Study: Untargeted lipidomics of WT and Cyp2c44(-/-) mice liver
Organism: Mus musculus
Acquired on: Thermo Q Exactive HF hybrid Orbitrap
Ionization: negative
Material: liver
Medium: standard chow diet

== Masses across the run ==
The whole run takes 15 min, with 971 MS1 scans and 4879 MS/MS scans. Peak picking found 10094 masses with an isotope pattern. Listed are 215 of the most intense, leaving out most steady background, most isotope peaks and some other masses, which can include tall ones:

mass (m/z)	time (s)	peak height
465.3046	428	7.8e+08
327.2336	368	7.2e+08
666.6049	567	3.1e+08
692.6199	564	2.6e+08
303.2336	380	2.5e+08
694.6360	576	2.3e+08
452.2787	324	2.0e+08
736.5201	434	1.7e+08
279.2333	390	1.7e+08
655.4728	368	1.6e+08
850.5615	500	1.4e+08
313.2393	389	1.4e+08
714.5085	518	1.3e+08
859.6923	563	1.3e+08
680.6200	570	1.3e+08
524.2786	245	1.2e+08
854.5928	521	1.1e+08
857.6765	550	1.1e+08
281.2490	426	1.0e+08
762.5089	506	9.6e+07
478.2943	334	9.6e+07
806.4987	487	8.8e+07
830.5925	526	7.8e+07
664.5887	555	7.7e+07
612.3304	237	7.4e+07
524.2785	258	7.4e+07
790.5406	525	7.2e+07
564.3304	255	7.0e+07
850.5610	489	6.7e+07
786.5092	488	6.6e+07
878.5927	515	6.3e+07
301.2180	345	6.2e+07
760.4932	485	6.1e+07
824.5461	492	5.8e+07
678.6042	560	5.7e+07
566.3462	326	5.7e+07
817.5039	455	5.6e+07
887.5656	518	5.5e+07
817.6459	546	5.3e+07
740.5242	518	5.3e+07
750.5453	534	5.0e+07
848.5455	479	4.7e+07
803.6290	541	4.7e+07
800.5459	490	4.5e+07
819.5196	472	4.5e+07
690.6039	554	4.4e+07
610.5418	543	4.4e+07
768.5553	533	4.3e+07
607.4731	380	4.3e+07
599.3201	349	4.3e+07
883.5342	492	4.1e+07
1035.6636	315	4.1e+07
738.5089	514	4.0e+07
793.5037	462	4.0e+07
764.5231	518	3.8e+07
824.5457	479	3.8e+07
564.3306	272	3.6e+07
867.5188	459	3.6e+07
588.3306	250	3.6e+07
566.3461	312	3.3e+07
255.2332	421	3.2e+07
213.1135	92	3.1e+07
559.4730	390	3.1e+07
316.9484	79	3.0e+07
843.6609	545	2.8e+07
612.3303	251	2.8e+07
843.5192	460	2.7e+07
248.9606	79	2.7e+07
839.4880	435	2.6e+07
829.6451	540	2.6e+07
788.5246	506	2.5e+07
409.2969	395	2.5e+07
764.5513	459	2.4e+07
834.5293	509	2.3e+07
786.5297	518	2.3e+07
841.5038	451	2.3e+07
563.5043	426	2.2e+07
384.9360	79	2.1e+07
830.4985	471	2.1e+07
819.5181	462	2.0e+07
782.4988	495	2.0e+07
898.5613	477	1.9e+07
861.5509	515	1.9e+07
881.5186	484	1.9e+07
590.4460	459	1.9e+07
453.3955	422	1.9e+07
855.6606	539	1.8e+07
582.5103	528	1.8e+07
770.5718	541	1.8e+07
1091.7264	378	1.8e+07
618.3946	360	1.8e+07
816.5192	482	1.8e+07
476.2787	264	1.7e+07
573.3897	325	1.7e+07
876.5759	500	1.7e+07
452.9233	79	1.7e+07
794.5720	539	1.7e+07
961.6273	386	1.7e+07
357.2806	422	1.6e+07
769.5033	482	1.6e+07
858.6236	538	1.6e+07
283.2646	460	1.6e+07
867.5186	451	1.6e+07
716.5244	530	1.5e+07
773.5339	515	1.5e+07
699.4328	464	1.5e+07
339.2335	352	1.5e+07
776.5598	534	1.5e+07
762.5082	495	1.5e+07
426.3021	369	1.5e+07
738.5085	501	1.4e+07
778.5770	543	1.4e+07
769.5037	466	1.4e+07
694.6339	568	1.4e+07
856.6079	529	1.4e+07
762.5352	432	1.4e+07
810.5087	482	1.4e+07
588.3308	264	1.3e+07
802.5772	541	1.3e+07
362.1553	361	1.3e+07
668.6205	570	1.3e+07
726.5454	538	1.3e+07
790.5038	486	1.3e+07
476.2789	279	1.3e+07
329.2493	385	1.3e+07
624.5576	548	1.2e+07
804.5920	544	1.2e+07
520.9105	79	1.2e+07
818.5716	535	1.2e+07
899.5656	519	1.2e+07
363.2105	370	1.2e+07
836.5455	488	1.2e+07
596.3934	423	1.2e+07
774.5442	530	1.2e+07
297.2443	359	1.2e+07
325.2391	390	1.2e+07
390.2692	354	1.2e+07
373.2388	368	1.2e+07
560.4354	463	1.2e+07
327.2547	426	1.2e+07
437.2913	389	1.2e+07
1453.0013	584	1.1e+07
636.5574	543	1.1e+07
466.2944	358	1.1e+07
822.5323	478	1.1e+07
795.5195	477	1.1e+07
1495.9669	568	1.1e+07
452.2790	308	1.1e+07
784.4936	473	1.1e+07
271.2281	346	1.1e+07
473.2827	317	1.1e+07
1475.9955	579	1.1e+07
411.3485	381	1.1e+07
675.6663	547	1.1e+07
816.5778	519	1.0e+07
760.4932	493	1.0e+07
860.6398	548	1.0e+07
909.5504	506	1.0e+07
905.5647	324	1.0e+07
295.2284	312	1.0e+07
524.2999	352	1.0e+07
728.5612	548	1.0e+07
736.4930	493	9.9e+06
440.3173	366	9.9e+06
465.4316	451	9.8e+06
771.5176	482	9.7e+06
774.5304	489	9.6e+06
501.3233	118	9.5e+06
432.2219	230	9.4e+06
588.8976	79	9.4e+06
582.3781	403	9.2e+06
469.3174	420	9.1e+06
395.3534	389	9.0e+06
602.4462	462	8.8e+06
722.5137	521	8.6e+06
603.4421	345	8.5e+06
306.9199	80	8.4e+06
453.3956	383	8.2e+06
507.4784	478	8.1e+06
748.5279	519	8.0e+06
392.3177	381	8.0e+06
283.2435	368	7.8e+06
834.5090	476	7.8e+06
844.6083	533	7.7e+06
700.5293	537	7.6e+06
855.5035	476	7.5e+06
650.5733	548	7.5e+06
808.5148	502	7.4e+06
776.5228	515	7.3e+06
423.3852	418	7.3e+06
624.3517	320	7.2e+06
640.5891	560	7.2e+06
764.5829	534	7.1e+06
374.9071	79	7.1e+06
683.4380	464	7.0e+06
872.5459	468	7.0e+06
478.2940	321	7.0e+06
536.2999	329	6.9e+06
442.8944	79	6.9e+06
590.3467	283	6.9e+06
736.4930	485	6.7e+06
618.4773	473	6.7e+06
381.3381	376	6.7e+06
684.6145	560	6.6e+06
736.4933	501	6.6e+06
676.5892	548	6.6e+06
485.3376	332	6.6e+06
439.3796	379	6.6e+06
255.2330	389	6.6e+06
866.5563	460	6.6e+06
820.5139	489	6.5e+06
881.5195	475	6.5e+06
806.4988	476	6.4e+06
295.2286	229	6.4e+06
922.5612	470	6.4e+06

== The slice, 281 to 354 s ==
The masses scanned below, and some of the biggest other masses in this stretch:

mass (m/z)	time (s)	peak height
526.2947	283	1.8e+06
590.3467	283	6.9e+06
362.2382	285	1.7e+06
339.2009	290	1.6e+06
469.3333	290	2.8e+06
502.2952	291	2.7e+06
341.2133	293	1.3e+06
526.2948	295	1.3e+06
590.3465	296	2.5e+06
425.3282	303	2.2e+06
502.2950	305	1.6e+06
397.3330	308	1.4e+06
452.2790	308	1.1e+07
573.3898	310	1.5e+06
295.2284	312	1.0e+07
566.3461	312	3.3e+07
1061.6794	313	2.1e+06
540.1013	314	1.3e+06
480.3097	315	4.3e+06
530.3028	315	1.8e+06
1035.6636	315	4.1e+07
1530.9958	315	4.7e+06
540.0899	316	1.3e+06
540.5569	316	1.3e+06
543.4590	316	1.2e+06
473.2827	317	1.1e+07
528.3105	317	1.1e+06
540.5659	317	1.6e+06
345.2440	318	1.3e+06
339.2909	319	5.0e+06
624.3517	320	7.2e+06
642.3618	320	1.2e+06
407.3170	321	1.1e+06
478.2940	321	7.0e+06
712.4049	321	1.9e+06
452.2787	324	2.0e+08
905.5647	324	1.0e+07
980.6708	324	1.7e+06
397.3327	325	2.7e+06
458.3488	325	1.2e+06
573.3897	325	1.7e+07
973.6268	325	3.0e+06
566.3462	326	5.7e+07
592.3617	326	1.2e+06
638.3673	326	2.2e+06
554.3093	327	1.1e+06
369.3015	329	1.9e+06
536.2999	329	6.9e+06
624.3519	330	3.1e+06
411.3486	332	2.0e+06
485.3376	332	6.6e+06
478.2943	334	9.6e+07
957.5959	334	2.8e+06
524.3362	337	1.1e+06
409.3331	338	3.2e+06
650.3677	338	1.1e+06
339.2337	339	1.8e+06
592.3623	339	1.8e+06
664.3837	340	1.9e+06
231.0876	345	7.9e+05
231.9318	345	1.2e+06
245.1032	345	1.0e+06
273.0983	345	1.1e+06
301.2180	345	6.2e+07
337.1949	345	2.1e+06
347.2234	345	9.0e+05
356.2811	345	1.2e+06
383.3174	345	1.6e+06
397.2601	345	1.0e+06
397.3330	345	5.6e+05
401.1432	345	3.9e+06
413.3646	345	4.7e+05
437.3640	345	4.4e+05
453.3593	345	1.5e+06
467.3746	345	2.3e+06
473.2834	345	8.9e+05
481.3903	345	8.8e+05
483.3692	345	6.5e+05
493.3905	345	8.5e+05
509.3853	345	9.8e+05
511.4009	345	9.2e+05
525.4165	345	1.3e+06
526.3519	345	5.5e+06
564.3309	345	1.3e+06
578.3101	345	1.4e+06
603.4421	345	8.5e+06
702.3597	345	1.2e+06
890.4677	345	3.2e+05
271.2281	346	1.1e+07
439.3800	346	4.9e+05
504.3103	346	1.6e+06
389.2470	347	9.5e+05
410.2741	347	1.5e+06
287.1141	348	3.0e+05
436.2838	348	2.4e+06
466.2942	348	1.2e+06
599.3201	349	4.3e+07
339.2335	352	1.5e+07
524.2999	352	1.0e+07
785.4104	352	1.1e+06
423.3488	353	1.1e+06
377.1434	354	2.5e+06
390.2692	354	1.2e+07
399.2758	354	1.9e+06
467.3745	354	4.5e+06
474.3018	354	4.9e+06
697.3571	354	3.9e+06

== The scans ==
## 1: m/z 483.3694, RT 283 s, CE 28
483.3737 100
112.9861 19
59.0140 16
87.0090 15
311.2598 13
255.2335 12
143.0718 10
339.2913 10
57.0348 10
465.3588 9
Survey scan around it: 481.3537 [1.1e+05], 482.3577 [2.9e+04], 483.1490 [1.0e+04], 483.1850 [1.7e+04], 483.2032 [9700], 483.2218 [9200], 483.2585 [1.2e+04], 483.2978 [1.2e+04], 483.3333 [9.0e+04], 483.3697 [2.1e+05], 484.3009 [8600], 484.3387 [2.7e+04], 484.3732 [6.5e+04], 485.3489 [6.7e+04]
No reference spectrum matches. No confident formula. Mass differences fit H2O to 465.3588. Low-mass fragments fit 143.0718 C7H11O3-, 87.0090 C3H3O3-, 59.0140 C2H3O2-, 57.0348 C3H5O-.

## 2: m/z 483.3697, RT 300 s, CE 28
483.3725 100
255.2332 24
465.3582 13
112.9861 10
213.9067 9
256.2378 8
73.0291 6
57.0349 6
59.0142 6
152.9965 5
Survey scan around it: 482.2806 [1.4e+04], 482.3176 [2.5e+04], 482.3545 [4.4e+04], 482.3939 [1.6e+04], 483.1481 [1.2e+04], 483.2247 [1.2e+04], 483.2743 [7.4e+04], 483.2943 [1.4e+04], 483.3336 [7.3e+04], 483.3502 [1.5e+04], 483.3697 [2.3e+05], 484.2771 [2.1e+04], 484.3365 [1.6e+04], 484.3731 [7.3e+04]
Ion formula C28H51O6-; adduct and structure open.
Fragment ions:
  57.0349 C3H5O-
  59.0142 C2H3O2-
  73.0291 C3H5O2-
  255.2332 C16H31O2-
  465.3582 C28H49O5- (loss of H2O)
  483.3725 C28H51O6- precursor

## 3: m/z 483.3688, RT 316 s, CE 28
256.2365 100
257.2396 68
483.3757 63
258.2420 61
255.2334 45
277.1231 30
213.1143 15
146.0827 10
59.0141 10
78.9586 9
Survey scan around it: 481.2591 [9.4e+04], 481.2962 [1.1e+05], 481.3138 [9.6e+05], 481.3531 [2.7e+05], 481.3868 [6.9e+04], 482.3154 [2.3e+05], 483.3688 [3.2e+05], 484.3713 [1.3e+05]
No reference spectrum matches. No confident formula. Low-mass fragments fit 146.0827 C6H12NO3-, 59.0141 C2H3O2-.

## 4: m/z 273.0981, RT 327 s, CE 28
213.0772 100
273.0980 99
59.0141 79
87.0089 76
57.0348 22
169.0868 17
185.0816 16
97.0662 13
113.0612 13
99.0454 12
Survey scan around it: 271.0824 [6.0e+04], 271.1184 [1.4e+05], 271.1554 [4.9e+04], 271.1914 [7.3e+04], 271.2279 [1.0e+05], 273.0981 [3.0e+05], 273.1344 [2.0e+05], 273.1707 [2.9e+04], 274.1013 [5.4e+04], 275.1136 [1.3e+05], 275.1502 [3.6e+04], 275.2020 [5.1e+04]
Ion formula C12H17O7-; adduct and structure open.
Fragment ions:
  57.0348 C3H5O-
  59.0141 C2H3O2-
  87.0089 C3H3O3-
  97.0662 C6H9O-
  99.0454 C5H7O2-
  113.0612 C6H9O2-
  169.0868 C9H13O3-
  185.0816 C9H13O4- (loss of C3H4O3)
  213.0772 C10H13O5- (loss of C2H4O2)
  273.0980 C12H17O7- precursor

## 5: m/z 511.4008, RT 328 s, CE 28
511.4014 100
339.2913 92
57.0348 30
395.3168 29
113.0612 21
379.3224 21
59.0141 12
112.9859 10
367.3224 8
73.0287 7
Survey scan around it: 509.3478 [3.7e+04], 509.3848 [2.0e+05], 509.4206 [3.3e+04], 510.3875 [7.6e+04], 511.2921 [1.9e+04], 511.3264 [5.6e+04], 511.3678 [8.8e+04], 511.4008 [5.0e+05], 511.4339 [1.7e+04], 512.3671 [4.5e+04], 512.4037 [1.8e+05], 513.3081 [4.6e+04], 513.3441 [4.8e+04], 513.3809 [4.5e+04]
Ion C30H55O6-, likely [M-H]- of C30H56O6; structure open.
Fragment ions:
  57.0348 C3H5O-
  59.0141 C2H3O2-
  73.0287 C3H5O2-
  113.0612 C6H9O2-
  339.2913 C21H39O3-
  367.3224 C23H43O3-
  379.3224 C24H43O3-
  395.3168 C24H43O4-
  511.4014 C30H55O6- precursor

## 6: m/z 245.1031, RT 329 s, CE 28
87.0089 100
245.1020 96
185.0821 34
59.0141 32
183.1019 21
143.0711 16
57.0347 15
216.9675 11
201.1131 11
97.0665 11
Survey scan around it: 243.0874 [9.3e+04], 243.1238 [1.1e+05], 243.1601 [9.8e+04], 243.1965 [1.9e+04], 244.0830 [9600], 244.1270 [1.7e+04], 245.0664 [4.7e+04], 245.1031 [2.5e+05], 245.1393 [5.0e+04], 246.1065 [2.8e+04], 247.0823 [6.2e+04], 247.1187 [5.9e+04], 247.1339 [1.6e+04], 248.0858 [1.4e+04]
Ion formula C11H17O6-; adduct and structure open.
Fragment ions:
  57.0347 C3H5O-
  59.0141 C2H3O2-
  87.0089 C3H3O3-
  97.0665 C6H9O-
  143.0711 C7H11O3-
  185.0821 C9H13O4- (loss of C2H4O2)
  201.1131 C10H17O4- (loss of CO2)
  245.1020 C11H17O6- precursor

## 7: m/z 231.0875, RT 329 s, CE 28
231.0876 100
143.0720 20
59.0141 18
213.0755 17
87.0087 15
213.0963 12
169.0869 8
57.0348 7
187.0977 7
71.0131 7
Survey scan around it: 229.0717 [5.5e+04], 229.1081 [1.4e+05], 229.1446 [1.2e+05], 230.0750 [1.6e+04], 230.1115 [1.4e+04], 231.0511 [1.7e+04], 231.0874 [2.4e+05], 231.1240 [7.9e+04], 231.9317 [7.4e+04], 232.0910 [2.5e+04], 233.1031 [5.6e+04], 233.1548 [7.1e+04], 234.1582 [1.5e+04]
Ion formula C10H15O6-; adduct and structure open.
Fragment ions:
  57.0348 C3H5O-
  59.0141 C2H3O2-
  71.0131 C3H3O2-
  87.0087 C3H3O3-
  143.0720 C7H11O3- (loss of C3H4O3)
  169.0869 C9H13O3- (loss of CH2O3)
  187.0977 C9H15O4- (loss of CO2)
  231.0876 C10H15O6- precursor

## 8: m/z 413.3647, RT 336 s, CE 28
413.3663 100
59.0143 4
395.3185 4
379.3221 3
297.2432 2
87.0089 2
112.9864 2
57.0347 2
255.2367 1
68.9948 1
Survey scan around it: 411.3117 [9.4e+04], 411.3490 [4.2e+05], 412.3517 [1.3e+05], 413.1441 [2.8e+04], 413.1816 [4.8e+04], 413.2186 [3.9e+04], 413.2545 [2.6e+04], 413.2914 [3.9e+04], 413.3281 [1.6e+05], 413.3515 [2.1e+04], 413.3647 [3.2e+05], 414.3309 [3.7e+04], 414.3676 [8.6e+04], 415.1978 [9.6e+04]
Ion C25H49O4-, likely [M-H]- of C25H50O4; structure open. The spectrum may be mixed.

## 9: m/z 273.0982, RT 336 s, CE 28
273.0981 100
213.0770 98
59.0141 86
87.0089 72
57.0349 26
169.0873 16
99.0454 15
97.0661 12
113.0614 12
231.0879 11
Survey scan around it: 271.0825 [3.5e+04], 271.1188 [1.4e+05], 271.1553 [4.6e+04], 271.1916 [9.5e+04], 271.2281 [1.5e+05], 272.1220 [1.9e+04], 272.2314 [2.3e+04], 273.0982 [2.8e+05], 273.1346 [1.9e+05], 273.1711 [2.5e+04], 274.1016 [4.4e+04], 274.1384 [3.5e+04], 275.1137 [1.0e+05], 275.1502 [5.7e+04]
Ion formula C12H17O7-; adduct and structure open.
Fragment ions:
  57.0349 C3H5O-
  59.0141 C2H3O2-
  87.0089 C3H3O3-
  97.0661 C6H9O-
  99.0454 C5H7O2-
  113.0614 C6H9O2-
  169.0873 C9H13O3-
  213.0770 C10H13O5- (loss of C2H4O2)
  231.0879 C10H15O6- (loss of C2H2O)
  273.0981 C12H17O7- precursor

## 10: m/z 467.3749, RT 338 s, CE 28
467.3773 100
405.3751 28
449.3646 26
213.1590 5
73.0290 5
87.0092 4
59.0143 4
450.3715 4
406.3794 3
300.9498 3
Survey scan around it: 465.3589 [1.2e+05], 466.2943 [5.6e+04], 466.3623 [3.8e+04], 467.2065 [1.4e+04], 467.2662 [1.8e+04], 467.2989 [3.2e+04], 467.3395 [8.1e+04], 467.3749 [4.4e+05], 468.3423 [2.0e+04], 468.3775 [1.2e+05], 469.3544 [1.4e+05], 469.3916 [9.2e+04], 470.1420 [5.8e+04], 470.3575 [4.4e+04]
Ion formula C28H51O5-; adduct and structure open.
Fragment ions:
  59.0143 C2H3O2-
  73.0290 C3H5O2-
  87.0092 C3H3O3-
  405.3751 C27H49O2- (loss of CH2O3)
  449.3646 C28H49O4- (loss of H2O)
  450.3715 C28H50O4-•
  467.3773 C28H51O5- precursor

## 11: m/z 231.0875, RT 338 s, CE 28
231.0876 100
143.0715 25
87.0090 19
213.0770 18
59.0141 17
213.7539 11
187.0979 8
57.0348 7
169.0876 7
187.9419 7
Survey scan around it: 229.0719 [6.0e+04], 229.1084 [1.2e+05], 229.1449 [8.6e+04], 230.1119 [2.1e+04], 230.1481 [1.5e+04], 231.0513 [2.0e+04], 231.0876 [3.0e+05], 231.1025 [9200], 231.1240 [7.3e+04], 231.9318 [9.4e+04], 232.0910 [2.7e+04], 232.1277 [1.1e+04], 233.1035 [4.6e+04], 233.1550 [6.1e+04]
Ion formula C10H15O6-; adduct and structure open.
Fragment ions:
  57.0348 C3H5O-
  59.0141 C2H3O2-
  87.0090 C3H3O3-
  143.0715 C7H11O3- (loss of C3H4O3)
  169.0876 C9H13O3- (loss of CH2O3)
  187.0979 C9H15O4- (loss of CO2)
  213.0770 C10H13O5- (loss of H2O)
  231.0876 C10H15O6- precursor

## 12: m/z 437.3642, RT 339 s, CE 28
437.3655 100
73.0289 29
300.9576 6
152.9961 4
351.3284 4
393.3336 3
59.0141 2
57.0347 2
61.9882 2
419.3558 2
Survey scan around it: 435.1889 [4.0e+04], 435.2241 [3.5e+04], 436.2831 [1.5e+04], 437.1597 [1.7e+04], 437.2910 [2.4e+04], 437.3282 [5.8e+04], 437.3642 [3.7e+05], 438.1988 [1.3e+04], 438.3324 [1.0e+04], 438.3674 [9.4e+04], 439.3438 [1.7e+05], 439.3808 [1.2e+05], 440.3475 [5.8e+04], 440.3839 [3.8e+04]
Ion formula C27H49O4-; adduct and structure open.
Fragment ions:
  57.0347 C3H5O-
  59.0141 C2H3O2-
  73.0289 C3H5O2-
  351.3284 C23H43O2- (loss of C4H6O2)
  437.3655 C27H49O4- precursor

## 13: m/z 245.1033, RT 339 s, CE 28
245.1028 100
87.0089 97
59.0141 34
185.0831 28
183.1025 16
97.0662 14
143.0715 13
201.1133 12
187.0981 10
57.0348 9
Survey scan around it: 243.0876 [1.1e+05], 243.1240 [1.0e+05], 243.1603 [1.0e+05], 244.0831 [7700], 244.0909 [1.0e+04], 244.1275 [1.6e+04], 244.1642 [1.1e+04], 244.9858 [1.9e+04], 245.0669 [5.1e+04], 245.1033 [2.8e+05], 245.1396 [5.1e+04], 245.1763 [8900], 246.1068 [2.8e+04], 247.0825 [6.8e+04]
Ion formula C11H17O6-; adduct and structure open.
Fragment ions:
  57.0348 C3H5O-
  59.0141 C2H3O2-
  87.0089 C3H3O3-
  97.0662 C6H9O-
  143.0715 C7H11O3-
  183.1025 C10H15O3- (loss of CH2O3)
  185.0831 C9H13O4- (loss of C2H4O2)
  187.0981 C9H15O4- (loss of C2H2O2)
  201.1133 C10H17O4- (loss of CO2)
  245.1028 C11H17O6- precursor

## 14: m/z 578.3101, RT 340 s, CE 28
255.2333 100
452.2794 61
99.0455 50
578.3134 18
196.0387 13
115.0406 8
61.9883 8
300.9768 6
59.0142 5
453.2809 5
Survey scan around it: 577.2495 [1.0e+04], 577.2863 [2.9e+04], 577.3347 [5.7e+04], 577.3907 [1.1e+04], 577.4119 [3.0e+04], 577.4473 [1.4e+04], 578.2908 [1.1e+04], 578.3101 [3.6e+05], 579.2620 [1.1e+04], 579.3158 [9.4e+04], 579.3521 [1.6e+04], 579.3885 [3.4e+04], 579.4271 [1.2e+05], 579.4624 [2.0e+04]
A weak lead: PE 22:2;O2, C27H50NO10P, [M-H]-.
Fragment ions:
  59.0142 C2H3O2-
  99.0455 C5H7O2-
  115.0406 C5H7O3-
  196.0387 C5H11NO5P-
  255.2333 C16H31O2-
  452.2794 C21H43NO7P-
  578.3134 C27H49NO10P- precursor

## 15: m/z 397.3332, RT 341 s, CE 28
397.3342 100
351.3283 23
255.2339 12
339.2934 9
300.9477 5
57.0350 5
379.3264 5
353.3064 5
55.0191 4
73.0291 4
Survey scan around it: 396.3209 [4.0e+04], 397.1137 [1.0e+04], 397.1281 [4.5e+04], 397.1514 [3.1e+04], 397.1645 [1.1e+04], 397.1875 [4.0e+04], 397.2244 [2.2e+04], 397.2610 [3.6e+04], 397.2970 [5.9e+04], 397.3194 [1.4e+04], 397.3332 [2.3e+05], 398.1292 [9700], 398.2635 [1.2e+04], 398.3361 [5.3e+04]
Ion formula C24H45O4-; adduct and structure open.
Fragment ions:
  55.0191 C3H3O-
  57.0350 C3H5O-
  73.0291 C3H5O2-
  255.2339 C16H31O2-
  351.3283 C23H43O2- (loss of CH2O2)
  353.3064 C22H41O3- (loss of C2H4O)
  397.3342 C24H45O4- precursor

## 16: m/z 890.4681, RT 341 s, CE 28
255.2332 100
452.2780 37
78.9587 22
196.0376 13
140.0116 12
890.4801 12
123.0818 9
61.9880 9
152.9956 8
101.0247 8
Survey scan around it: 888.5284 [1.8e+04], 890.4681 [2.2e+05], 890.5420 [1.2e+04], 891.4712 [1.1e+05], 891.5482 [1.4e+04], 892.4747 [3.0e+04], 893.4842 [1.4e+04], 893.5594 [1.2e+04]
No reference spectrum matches. No confident formula. Low-mass fragments fit 123.0818 C8H11O-, 101.0247 C4H5O3-.

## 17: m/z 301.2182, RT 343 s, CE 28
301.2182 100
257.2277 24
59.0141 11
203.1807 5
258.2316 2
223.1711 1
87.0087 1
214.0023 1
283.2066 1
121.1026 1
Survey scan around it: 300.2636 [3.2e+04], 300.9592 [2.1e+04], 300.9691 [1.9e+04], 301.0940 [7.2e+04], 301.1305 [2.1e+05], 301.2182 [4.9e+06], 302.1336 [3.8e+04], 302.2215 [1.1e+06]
[M-H]- of C20H30O2. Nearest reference: FA 20:5; the fit is partial. Compound class: fatty acid.
Fragment ions:
  59.0141 C2H3O2-
  203.1807 C15H23- (loss of C5H6O2)
  257.2277 C19H29- (loss of CO2)
  301.2182 C20H29O2- precursor

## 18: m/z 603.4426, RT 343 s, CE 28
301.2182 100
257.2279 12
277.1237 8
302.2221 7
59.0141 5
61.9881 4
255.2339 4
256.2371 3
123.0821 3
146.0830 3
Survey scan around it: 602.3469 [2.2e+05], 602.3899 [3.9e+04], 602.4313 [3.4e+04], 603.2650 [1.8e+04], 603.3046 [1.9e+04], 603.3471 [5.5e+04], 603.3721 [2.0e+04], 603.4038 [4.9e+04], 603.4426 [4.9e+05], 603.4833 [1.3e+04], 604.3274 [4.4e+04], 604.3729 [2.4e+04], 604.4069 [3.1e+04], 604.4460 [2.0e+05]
Elutes with scan 17, and together they fit one molecule, C20H30O2, as [M-H]- there and [2M-H]- here. The ion is then C40H59O4-.
Fragment ions:
  59.0141 C2H3O2-
  255.2339 C16H31O2-
  257.2279 C19H29-
  277.1237 C19H17O2-
  301.2182 C20H29O2-

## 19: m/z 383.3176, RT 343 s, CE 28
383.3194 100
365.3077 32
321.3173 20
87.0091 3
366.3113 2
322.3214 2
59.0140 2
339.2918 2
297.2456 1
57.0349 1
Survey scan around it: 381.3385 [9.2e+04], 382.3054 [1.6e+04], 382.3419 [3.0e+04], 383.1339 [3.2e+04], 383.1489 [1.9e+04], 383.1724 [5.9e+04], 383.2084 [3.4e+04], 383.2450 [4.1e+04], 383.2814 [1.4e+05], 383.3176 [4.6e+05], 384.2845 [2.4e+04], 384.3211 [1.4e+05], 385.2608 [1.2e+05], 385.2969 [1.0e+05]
Ion C23H43O4-, likely [M-H]- of C23H44O4; structure open. Class: Fatty Acyls.
Fragment ions:
  57.0349 C3H5O-
  59.0140 C2H3O2-
  87.0091 C3H3O3-
  321.3173 C22H41O- (loss of CH2O3)
  339.2918 C21H39O3- (loss of C2H4O)
  365.3077 C23H41O3- (loss of H2O)
  383.3194 C23H43O4- precursor

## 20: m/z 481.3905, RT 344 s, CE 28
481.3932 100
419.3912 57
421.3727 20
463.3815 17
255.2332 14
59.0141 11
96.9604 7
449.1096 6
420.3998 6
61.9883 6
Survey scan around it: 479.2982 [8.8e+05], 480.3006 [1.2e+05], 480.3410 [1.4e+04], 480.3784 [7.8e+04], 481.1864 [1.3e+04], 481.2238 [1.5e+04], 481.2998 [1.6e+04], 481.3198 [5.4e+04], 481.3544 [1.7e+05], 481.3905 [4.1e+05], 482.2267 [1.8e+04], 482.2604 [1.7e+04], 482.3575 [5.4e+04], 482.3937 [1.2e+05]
Best ion formula, uncertain: C29H53O5-.
Fragment ions:
  59.0141 C2H3O2-
  255.2332 C16H31O2-
  419.3912 C28H51O2- (loss of CH2O3)
  463.3815 C29H51O4- (loss of H2O)
  481.3932 C29H53O5- precursor

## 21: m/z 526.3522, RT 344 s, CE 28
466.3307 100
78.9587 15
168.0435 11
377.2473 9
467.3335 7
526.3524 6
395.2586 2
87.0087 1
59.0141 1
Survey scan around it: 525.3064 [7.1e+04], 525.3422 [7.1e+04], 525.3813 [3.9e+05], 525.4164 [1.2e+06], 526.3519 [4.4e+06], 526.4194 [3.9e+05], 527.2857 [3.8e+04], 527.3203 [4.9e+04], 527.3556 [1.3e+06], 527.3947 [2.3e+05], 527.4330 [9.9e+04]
Ion formula C25H53NO8P-; adduct and structure open. Class: Glycerophospholipids.
Fragment ions:
  78.9587 O3P-
  168.0435 C4H11NO4P-
  377.2473 C19H38O5P-
  466.3307 C23H49NO6P- (loss of C2H4O2)
  526.3524 C25H53NO8P- precursor

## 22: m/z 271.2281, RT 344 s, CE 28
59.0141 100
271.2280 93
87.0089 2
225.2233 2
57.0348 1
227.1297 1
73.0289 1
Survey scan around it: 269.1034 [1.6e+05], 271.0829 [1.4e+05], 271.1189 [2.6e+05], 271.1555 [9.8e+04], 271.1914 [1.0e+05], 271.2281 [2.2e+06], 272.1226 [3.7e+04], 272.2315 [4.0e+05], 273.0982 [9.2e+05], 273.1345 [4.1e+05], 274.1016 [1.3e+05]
Ion formula C16H31O3-; adduct and structure open.
Fragment ions:
  59.0141 C2H3O2-
  271.2280 C16H31O3- precursor

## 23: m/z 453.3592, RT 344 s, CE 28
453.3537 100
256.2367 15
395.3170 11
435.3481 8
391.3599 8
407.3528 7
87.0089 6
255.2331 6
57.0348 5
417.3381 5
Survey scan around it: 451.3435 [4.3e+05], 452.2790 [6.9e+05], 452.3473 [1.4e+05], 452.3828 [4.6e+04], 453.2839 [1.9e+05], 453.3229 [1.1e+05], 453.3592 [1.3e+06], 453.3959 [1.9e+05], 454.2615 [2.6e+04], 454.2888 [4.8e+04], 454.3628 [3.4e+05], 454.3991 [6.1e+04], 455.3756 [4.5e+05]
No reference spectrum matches. No confident formula. Mass differences fit H2O to 435.3481, 2 H2O to 417.3381, CH2O2 to 407.3528. Low-mass fragments fit 87.0089 C3H3O3-, 57.0348 C3H5O-.

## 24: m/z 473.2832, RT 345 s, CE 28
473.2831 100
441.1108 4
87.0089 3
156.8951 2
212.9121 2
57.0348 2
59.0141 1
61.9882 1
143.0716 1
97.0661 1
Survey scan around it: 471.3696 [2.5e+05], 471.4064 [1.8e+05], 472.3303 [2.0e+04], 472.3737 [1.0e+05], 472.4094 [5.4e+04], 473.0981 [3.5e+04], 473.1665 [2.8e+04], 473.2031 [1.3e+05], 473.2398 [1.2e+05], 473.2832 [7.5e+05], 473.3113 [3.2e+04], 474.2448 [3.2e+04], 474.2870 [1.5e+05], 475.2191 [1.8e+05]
Best ion formula, uncertain: C28H42O4P-. The call may need more than this one scan.

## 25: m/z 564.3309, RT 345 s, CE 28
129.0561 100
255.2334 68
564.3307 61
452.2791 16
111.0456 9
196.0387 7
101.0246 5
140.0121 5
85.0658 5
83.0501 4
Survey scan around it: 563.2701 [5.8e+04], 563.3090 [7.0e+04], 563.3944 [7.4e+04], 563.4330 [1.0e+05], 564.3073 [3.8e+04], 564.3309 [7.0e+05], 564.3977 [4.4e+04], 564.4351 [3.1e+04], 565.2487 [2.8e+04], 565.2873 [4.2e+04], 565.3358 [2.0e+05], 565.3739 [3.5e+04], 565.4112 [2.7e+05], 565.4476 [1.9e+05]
A weak lead: LPE 20:2, C25H48NO7P, [M+CH3COO]-. This ion alone may not settle the call.
Fragment ions:
  83.0501 C5H7O-
  85.0658 C5H9O-
  101.0246 C4H5O3-
  111.0456 C6H7O2-
  129.0561 C6H9O3-
  140.0121 C2H7NO4P-
  196.0387 C5H11NO5P-
  255.2334 C16H31O2-
  452.2791 C21H43NO7P-
  564.3307 C27H51NO9P- precursor

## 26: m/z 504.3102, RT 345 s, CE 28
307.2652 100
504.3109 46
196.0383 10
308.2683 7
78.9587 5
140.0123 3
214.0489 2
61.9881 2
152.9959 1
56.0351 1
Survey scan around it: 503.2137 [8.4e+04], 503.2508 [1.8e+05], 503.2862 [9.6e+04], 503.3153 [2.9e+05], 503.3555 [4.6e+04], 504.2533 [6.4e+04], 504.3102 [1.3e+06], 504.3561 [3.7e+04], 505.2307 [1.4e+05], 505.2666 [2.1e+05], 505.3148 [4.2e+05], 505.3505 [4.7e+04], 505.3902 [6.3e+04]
Comes out with scan 25, and together they fit one molecule, C25H48NO7P, as [M+CH3COO]- there and [M-H]- here. LPE 20:2, C25H48NO7P, [M-H]-; lysophosphatidylethanolamine by its class-specific fragments.
Fragment ions:
  78.9587 O3P-
  196.0383 C5H11NO5P-
  307.2652 C20H35O2-
  504.3109 C25H47NO7P- precursor

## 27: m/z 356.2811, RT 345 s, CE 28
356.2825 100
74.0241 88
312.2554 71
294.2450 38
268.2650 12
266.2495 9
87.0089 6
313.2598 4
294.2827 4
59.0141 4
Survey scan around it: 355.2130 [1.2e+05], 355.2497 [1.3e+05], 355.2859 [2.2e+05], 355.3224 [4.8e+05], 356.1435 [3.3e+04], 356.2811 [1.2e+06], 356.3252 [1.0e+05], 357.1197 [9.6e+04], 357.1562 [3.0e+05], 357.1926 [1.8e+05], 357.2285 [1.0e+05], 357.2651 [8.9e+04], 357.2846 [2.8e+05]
[M-H]- of C20H39NO4; probably Thr-C16:0, CCCCCCCCCCCCCCCC(=O)NC(C(=O)O)C(C)O or a near isomer. Class: Carboxylic acids and derivatives.
Fragment ions:
  59.0141 C2H3O2-
  74.0241 C2H4NO2-
  87.0089 C3H3O3-
  266.2495 C17H32NO- (loss of C3H6O3)
  268.2650 C17H34NO- (loss of C3H4O3)
  294.2450 C18H32NO2- (loss of C2H6O2)
  312.2554 C18H34NO3- (loss of C2H4O)
  356.2825 C20H38NO4- precursor

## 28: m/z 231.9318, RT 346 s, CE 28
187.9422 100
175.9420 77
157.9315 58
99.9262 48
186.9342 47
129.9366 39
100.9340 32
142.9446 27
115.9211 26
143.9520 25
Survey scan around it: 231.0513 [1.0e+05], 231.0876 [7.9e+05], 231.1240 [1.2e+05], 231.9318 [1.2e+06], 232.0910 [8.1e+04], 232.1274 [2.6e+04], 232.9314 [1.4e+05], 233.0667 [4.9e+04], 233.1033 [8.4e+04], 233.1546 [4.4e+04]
Reads as inorganic or metal-containing ion.

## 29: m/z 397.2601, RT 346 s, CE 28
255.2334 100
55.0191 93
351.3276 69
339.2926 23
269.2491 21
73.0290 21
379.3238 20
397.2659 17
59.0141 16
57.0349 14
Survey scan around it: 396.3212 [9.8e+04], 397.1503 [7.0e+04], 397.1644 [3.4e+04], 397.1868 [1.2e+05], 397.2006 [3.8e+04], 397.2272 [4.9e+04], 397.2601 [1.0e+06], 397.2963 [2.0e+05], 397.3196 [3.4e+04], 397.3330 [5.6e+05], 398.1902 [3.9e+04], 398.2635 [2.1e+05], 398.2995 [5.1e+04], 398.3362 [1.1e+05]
Ion C22H37O6-, likely [M-H]- of C22H38O6; structure open.
Fragment ions:
  55.0191 C3H3O-
  57.0349 C3H5O-
  59.0141 C2H3O2-
  73.0290 C3H5O2-
  255.2334 C16H31O2-
  269.2491 C17H33O2-

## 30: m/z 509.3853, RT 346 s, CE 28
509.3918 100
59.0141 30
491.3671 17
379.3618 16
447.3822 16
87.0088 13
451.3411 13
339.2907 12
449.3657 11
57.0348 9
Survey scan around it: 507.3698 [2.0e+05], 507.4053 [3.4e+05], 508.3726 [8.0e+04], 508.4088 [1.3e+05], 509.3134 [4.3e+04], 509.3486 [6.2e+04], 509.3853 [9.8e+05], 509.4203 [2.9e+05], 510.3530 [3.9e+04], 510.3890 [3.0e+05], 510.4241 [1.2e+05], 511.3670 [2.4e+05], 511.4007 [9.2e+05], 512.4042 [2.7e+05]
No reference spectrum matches. No confident formula. Low-mass fragments fit 87.0088 C3H3O3-, 59.0141 C2H3O2-, 57.0348 C3H5O-.

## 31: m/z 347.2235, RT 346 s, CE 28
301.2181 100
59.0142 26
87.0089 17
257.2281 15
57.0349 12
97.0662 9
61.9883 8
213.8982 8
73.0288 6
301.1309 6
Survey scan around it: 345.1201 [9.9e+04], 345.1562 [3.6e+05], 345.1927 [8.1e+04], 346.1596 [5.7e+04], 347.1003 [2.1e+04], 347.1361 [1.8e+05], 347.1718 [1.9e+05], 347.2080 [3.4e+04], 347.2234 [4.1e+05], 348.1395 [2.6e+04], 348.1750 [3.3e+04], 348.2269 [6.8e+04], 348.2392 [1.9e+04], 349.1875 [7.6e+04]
Ion formula C21H31O4-; adduct and structure open. Class: Fatty Acyls.
Fragment ions:
  57.0349 C3H5O-
  59.0142 C2H3O2-
  73.0288 C3H5O2-
  87.0089 C3H3O3-
  97.0662 C6H9O-
  257.2281 C19H29- (loss of C2H2O4)
  301.2181 C20H29O2- (loss of CH2O2)

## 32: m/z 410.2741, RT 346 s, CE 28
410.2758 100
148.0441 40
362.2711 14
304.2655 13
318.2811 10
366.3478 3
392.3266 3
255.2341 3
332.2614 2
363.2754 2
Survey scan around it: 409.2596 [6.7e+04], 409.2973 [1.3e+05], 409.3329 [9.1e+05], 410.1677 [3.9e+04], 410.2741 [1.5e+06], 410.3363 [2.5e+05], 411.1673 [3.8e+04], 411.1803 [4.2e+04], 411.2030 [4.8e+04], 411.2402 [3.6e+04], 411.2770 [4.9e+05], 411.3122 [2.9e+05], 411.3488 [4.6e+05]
A weak lead: FA 18:2 amide of methionine, C23H41NO3S, [M-H]-.
Fragment ions:
  148.0441 C5H10NO2S-
  255.2341 C16H31O2-
  304.2655 C20H34NO-
  318.2811 C21H36NO- (loss of C2H4O2S)
  332.2614 C21H34NO2- (loss of C2H6OS)
  362.2711 C22H36NO3- (loss of CH4S)
  410.2758 C23H40NO3S- precursor

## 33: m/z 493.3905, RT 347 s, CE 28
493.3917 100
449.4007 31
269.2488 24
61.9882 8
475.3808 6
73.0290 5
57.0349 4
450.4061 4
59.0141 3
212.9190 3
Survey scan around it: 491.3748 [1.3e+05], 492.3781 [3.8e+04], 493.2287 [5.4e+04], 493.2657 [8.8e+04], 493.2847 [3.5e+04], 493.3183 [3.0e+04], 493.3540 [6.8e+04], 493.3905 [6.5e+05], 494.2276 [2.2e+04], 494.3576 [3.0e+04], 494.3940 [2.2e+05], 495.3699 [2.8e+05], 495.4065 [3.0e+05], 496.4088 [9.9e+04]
Ion formula C30H53O5-; adduct and structure open.
Fragment ions:
  57.0349 C3H5O-
  59.0141 C2H3O2-
  73.0290 C3H5O2-
  269.2488 C17H33O2-
  449.4007 C29H53O3- (loss of CO2)
  475.3808 C30H51O4- (loss of H2O)
  493.3917 C30H53O5- precursor

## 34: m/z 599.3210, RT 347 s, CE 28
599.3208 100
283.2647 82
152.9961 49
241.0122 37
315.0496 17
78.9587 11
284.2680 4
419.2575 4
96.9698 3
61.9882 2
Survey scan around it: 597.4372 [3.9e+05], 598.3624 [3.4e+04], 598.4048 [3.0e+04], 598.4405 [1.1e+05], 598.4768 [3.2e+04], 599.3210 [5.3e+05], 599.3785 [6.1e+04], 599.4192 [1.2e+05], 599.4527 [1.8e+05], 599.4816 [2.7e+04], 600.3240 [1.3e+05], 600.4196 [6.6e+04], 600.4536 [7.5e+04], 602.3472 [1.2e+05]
lysophosphatidylinositol; LPI 18:0; C27H53O12P; [M-H]-. The spectrum gives chain length, not branching or attachment site.
Fragment ions:
  78.9587 O3P-
  152.9961 C3H6O5P-
  241.0122 C6H10O8P-
  283.2647 C18H35O2-
  315.0496 C9H16O10P-
  419.2575 C21H40O6P-
  599.3208 C27H52O12P- precursor

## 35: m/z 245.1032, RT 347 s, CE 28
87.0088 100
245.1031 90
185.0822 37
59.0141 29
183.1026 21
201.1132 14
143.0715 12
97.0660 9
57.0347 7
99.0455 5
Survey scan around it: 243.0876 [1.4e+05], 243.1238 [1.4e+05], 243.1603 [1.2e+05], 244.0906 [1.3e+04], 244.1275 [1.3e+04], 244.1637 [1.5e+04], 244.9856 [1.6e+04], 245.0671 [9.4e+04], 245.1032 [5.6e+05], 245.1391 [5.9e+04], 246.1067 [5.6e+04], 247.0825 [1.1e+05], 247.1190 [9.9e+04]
Ion formula C11H17O6-; adduct and structure open.
Fragment ions:
  57.0347 C3H5O-
  59.0141 C2H3O2-
  87.0088 C3H3O3-
  97.0660 C6H9O-
  99.0455 C5H7O2-
  143.0715 C7H11O3-
  183.1026 C10H15O3- (loss of CH2O3)
  185.0822 C9H13O4- (loss of C2H4O2)
  201.1132 C10H17O4- (loss of CO2)
  245.1031 C11H17O6- precursor

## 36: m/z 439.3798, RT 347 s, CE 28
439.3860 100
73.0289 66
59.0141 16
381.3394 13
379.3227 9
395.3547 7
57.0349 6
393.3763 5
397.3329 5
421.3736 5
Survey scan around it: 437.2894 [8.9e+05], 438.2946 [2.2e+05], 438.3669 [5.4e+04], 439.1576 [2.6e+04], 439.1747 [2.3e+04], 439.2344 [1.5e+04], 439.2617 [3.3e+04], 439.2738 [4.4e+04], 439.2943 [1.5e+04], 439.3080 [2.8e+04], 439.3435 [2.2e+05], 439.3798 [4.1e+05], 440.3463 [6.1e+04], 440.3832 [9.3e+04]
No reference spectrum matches. No confident formula. Low-mass fragments fit 59.0141 C2H3O2-, 57.0349 C3H5O-.

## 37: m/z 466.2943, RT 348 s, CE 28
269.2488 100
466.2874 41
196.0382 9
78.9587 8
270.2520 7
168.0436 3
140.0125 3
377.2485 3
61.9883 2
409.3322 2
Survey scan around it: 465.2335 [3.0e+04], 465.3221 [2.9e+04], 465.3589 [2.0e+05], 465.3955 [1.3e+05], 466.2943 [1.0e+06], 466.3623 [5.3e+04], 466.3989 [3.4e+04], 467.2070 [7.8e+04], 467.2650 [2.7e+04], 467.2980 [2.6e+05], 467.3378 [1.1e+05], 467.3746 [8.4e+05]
Fragments are those of a lysophosphatidylethanolamine. Mass fits LPE 17:0, C22H46NO7P, as [M-H]-.
Fragment ions:
  78.9587 O3P-
  196.0382 C5H11NO5P-
  269.2488 C17H33O2-

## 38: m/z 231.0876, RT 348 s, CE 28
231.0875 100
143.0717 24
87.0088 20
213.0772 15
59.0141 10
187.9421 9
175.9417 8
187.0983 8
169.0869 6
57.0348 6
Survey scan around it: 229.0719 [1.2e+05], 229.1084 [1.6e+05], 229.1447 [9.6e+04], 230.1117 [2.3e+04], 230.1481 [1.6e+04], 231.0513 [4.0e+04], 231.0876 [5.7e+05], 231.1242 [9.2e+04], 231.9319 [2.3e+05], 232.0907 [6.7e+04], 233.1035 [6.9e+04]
Ion formula C10H15O6-; adduct and structure open.
Fragment ions:
  57.0348 C3H5O-
  59.0141 C2H3O2-
  87.0088 C3H3O3-
  143.0717 C7H11O3- (loss of C3H4O3)
  169.0869 C9H13O3- (loss of CH2O3)
  187.0983 C9H15O4- (loss of CO2)
  213.0772 C10H13O5- (loss of H2O)
  231.0875 C10H15O6- precursor

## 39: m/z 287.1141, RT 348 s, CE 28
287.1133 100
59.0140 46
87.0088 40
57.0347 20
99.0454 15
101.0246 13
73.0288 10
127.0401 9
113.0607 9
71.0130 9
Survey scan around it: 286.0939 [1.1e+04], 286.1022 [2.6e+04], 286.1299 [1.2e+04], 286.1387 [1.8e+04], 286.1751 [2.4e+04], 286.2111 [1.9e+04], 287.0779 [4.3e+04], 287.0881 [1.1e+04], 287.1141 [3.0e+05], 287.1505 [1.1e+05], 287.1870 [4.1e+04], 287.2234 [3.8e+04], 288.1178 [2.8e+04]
Best ion formula, uncertain: C13H19O7-.
Fragment ions:
  57.0347 C3H5O-
  59.0140 C2H3O2-
  71.0130 C3H3O2-
  73.0288 C3H5O2-
  87.0088 C3H3O3-
  99.0454 C5H7O2-
  101.0246 C4H5O3-
  113.0607 C6H9O2-
  127.0401 C6H7O3-
  287.1133 C13H19O7- precursor

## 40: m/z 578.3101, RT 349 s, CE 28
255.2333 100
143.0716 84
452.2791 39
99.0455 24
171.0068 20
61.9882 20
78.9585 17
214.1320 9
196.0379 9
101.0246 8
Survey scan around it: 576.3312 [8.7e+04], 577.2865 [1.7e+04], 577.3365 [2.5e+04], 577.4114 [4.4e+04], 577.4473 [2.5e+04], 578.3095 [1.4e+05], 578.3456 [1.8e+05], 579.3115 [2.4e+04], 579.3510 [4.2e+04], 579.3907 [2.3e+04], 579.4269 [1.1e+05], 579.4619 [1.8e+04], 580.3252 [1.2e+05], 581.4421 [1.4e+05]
Ion formula C27H49NO10P-; adduct and structure open. Class: Glycerophospholipids.
Fragment ions:
  78.9585 O3P-
  99.0455 C5H7O2-
  101.0246 C4H5O3-
  143.0716 C7H11O3-
  171.0068 C3H8O6P-
  196.0379 C5H11NO5P-
  255.2333 C16H31O2-
  452.2791 C21H43NO7P-

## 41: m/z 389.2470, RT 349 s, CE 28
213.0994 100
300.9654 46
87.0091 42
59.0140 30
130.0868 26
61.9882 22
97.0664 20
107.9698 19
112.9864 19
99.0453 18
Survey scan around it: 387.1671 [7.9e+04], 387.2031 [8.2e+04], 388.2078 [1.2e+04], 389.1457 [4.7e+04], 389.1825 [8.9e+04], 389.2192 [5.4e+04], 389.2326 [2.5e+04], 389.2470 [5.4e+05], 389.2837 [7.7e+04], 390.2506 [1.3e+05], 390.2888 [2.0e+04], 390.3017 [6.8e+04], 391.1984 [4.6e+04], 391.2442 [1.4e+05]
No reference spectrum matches. No confident formula. Low-mass fragments fit 99.0453 C5H7O2-, 97.0664 C6H9O-, 87.0091 C3H3O3-, 59.0140 C2H3O2-.

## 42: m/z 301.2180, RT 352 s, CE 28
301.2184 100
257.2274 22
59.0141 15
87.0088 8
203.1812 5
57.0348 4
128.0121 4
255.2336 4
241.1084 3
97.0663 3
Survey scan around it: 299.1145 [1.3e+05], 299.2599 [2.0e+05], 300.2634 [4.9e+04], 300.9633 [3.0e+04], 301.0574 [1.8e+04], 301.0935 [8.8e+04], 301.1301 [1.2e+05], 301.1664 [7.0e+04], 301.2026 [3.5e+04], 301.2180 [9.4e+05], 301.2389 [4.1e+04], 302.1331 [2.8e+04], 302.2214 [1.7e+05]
Ion formula C20H29O2-; adduct and structure open. This ion alone may not settle the call.
Fragment ions:
  57.0348 C3H5O-
  59.0141 C2H3O2-
  97.0663 C6H9O-
  203.1812 C15H23- (loss of C5H6O2)
  257.2274 C19H29- (loss of CO2)
  301.2184 C20H29O2- precursor

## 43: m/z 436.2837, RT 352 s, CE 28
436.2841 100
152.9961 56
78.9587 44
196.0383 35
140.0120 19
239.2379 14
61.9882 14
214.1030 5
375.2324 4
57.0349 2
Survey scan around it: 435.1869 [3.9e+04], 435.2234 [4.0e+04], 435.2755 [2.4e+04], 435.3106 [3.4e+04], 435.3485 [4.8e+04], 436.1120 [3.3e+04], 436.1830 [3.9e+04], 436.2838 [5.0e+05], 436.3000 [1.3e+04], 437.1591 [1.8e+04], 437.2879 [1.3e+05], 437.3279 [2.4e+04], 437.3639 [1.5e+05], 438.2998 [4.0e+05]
Ion formula C21H43NO6P-; adduct and structure open. Class: Glycerophospholipids.
Fragment ions:
  78.9587 O3P-
  140.0120 C2H7NO4P-
  152.9961 C3H6O5P-
  196.0383 C5H11NO5P-
  239.2379 C16H31O-
  375.2324 C19H36O5P- (loss of C2H7NO)
  436.2841 C21H43NO6P- precursor

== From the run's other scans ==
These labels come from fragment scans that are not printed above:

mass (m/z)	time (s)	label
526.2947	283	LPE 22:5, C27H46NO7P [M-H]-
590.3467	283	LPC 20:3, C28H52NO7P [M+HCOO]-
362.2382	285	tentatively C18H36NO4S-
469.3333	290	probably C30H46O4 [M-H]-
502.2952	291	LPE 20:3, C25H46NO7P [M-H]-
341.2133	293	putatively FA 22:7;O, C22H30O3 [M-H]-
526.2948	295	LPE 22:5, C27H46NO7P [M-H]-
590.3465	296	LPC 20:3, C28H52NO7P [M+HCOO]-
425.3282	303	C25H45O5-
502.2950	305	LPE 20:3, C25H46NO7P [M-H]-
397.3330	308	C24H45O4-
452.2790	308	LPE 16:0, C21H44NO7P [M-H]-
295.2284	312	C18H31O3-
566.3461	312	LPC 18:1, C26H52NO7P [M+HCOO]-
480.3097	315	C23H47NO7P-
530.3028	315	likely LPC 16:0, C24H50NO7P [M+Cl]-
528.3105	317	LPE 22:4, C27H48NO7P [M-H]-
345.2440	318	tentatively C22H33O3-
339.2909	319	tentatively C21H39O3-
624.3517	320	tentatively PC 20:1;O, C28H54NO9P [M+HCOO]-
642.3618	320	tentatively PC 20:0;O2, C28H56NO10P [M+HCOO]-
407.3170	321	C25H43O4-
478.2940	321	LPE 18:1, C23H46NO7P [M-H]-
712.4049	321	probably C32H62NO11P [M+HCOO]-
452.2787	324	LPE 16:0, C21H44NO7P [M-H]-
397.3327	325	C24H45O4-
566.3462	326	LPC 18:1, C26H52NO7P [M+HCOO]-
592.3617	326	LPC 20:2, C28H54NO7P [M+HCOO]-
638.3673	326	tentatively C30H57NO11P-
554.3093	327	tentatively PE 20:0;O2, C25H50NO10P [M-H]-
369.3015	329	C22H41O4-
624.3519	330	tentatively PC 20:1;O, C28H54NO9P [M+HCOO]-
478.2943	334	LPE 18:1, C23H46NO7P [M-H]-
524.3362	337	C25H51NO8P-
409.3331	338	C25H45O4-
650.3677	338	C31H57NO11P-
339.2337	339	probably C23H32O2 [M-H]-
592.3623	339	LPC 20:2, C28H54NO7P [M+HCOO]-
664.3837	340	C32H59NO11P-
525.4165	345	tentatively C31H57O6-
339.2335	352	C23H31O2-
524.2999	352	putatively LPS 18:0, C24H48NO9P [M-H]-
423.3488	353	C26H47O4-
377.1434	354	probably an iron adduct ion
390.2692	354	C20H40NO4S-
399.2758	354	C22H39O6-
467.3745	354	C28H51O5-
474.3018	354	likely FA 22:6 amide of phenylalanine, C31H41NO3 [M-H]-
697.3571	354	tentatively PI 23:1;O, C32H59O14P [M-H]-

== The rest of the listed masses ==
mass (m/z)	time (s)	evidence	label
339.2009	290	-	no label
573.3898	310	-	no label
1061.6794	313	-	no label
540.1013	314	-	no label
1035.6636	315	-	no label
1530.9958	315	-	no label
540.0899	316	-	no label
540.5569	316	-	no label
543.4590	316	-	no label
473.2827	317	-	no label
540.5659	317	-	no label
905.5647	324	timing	probably [2M-H]- of the molecule that gives 452.2787 (LPE 16:0)
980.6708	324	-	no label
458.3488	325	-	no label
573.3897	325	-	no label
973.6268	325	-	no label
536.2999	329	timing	probably [M-H-H2O]- of the molecule that gives 554.3093 (tentatively PE 20:0;O2)
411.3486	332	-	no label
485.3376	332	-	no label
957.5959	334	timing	probably [2M-H]- of the molecule that gives 478.2943 (LPE 18:1)
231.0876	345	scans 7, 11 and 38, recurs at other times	C10H15O6- (perhaps background, or a peak's tail)
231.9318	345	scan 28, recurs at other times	probably an inorganic or metal-containing ion (perhaps background, or a peak's tail)
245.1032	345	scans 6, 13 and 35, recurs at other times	C11H17O6- (perhaps background, or a peak's tail)
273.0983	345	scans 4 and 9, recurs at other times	C12H17O7- (perhaps background, or a peak's tail)
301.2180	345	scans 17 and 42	tentatively FA 20:5 or an isomer, C20H30O2 [M-H]-
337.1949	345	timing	probably [M+Cl]- of the molecule that gives 301.2180 (tentatively FA 20:5 or an isomer)
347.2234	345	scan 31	C21H31O4-
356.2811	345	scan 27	likely Thr-C16:0 or an isomer, C20H39NO4 [M-H]-
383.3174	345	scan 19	probably C23H44O4 [M-H]-
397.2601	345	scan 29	probably C22H38O6 [M-H]-
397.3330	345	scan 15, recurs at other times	C24H45O4- (perhaps background, or a peak's tail)
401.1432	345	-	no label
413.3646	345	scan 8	probably C25H50O4 [M-H]- (the spectrum may be mixed)
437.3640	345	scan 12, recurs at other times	C27H49O4- (perhaps background, or a peak's tail)
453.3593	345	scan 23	no label
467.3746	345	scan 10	C28H51O5-
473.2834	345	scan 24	tentatively C28H42O4P-
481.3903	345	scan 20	tentatively C29H53O5-
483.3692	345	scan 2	C28H51O6-
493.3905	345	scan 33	C30H53O5-
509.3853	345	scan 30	no label
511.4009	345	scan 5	probably C30H56O6 [M-H]-
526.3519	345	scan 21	C25H53NO8P-
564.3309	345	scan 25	tentatively LPE 20:2, C25H48NO7P [M+CH3COO]-
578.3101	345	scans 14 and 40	tentatively PE 22:2;O2, C27H50NO10P [M-H]-
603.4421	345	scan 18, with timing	probably [2M-H]- of the molecule that gives 301.2180 (tentatively FA 20:5 or an isomer)
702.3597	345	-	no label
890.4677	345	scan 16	no label
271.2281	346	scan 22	C16H31O3-
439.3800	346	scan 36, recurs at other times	no label (perhaps background, or a peak's tail)
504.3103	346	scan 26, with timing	probably [M-H]- of the molecule that gives 564.3309 (tentatively LPE 20:2)
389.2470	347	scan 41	no label
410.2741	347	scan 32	tentatively FA 18:2 amide of methionine, C23H41NO3S [M-H]-
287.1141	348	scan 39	tentatively C13H19O7-
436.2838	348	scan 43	C21H43NO6P-
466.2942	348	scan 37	LPE 17:0, C22H46NO7P [M-H]-
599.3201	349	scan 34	LPI 18:0, C27H53O12P [M-H]-
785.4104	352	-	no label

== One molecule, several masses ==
- At 324 s, 2 masses probably come from one molecule, LPE 16:0 (C21H44NO7P): 452.2787 [M-H]- and 905.5647 [2M-H]-.
- At 327 s, 2 masses probably come from one molecule, tentatively PE 20:0;O2 (C25H50NO10P): 554.3093 [M-H]- and 536.2999 [M-H-H2O]-.
- At 334 s, 2 masses probably come from one molecule, LPE 18:1 (C23H46NO7P): 478.2943 [M-H]- and 957.5959 [2M-H]-.
- At 345 s, 3 masses probably come from one molecule, tentatively FA 20:5 or an isomer (C20H30O2): 301.2180 [M-H]-, 337.1949 [M+Cl]- and 603.4421 [2M-H]-.
- At 345 s, 2 masses probably come from one molecule, tentatively LPE 20:2 (C25H48NO7P): 564.3309 [M+CH3COO]- and 504.3103 [M-H]-.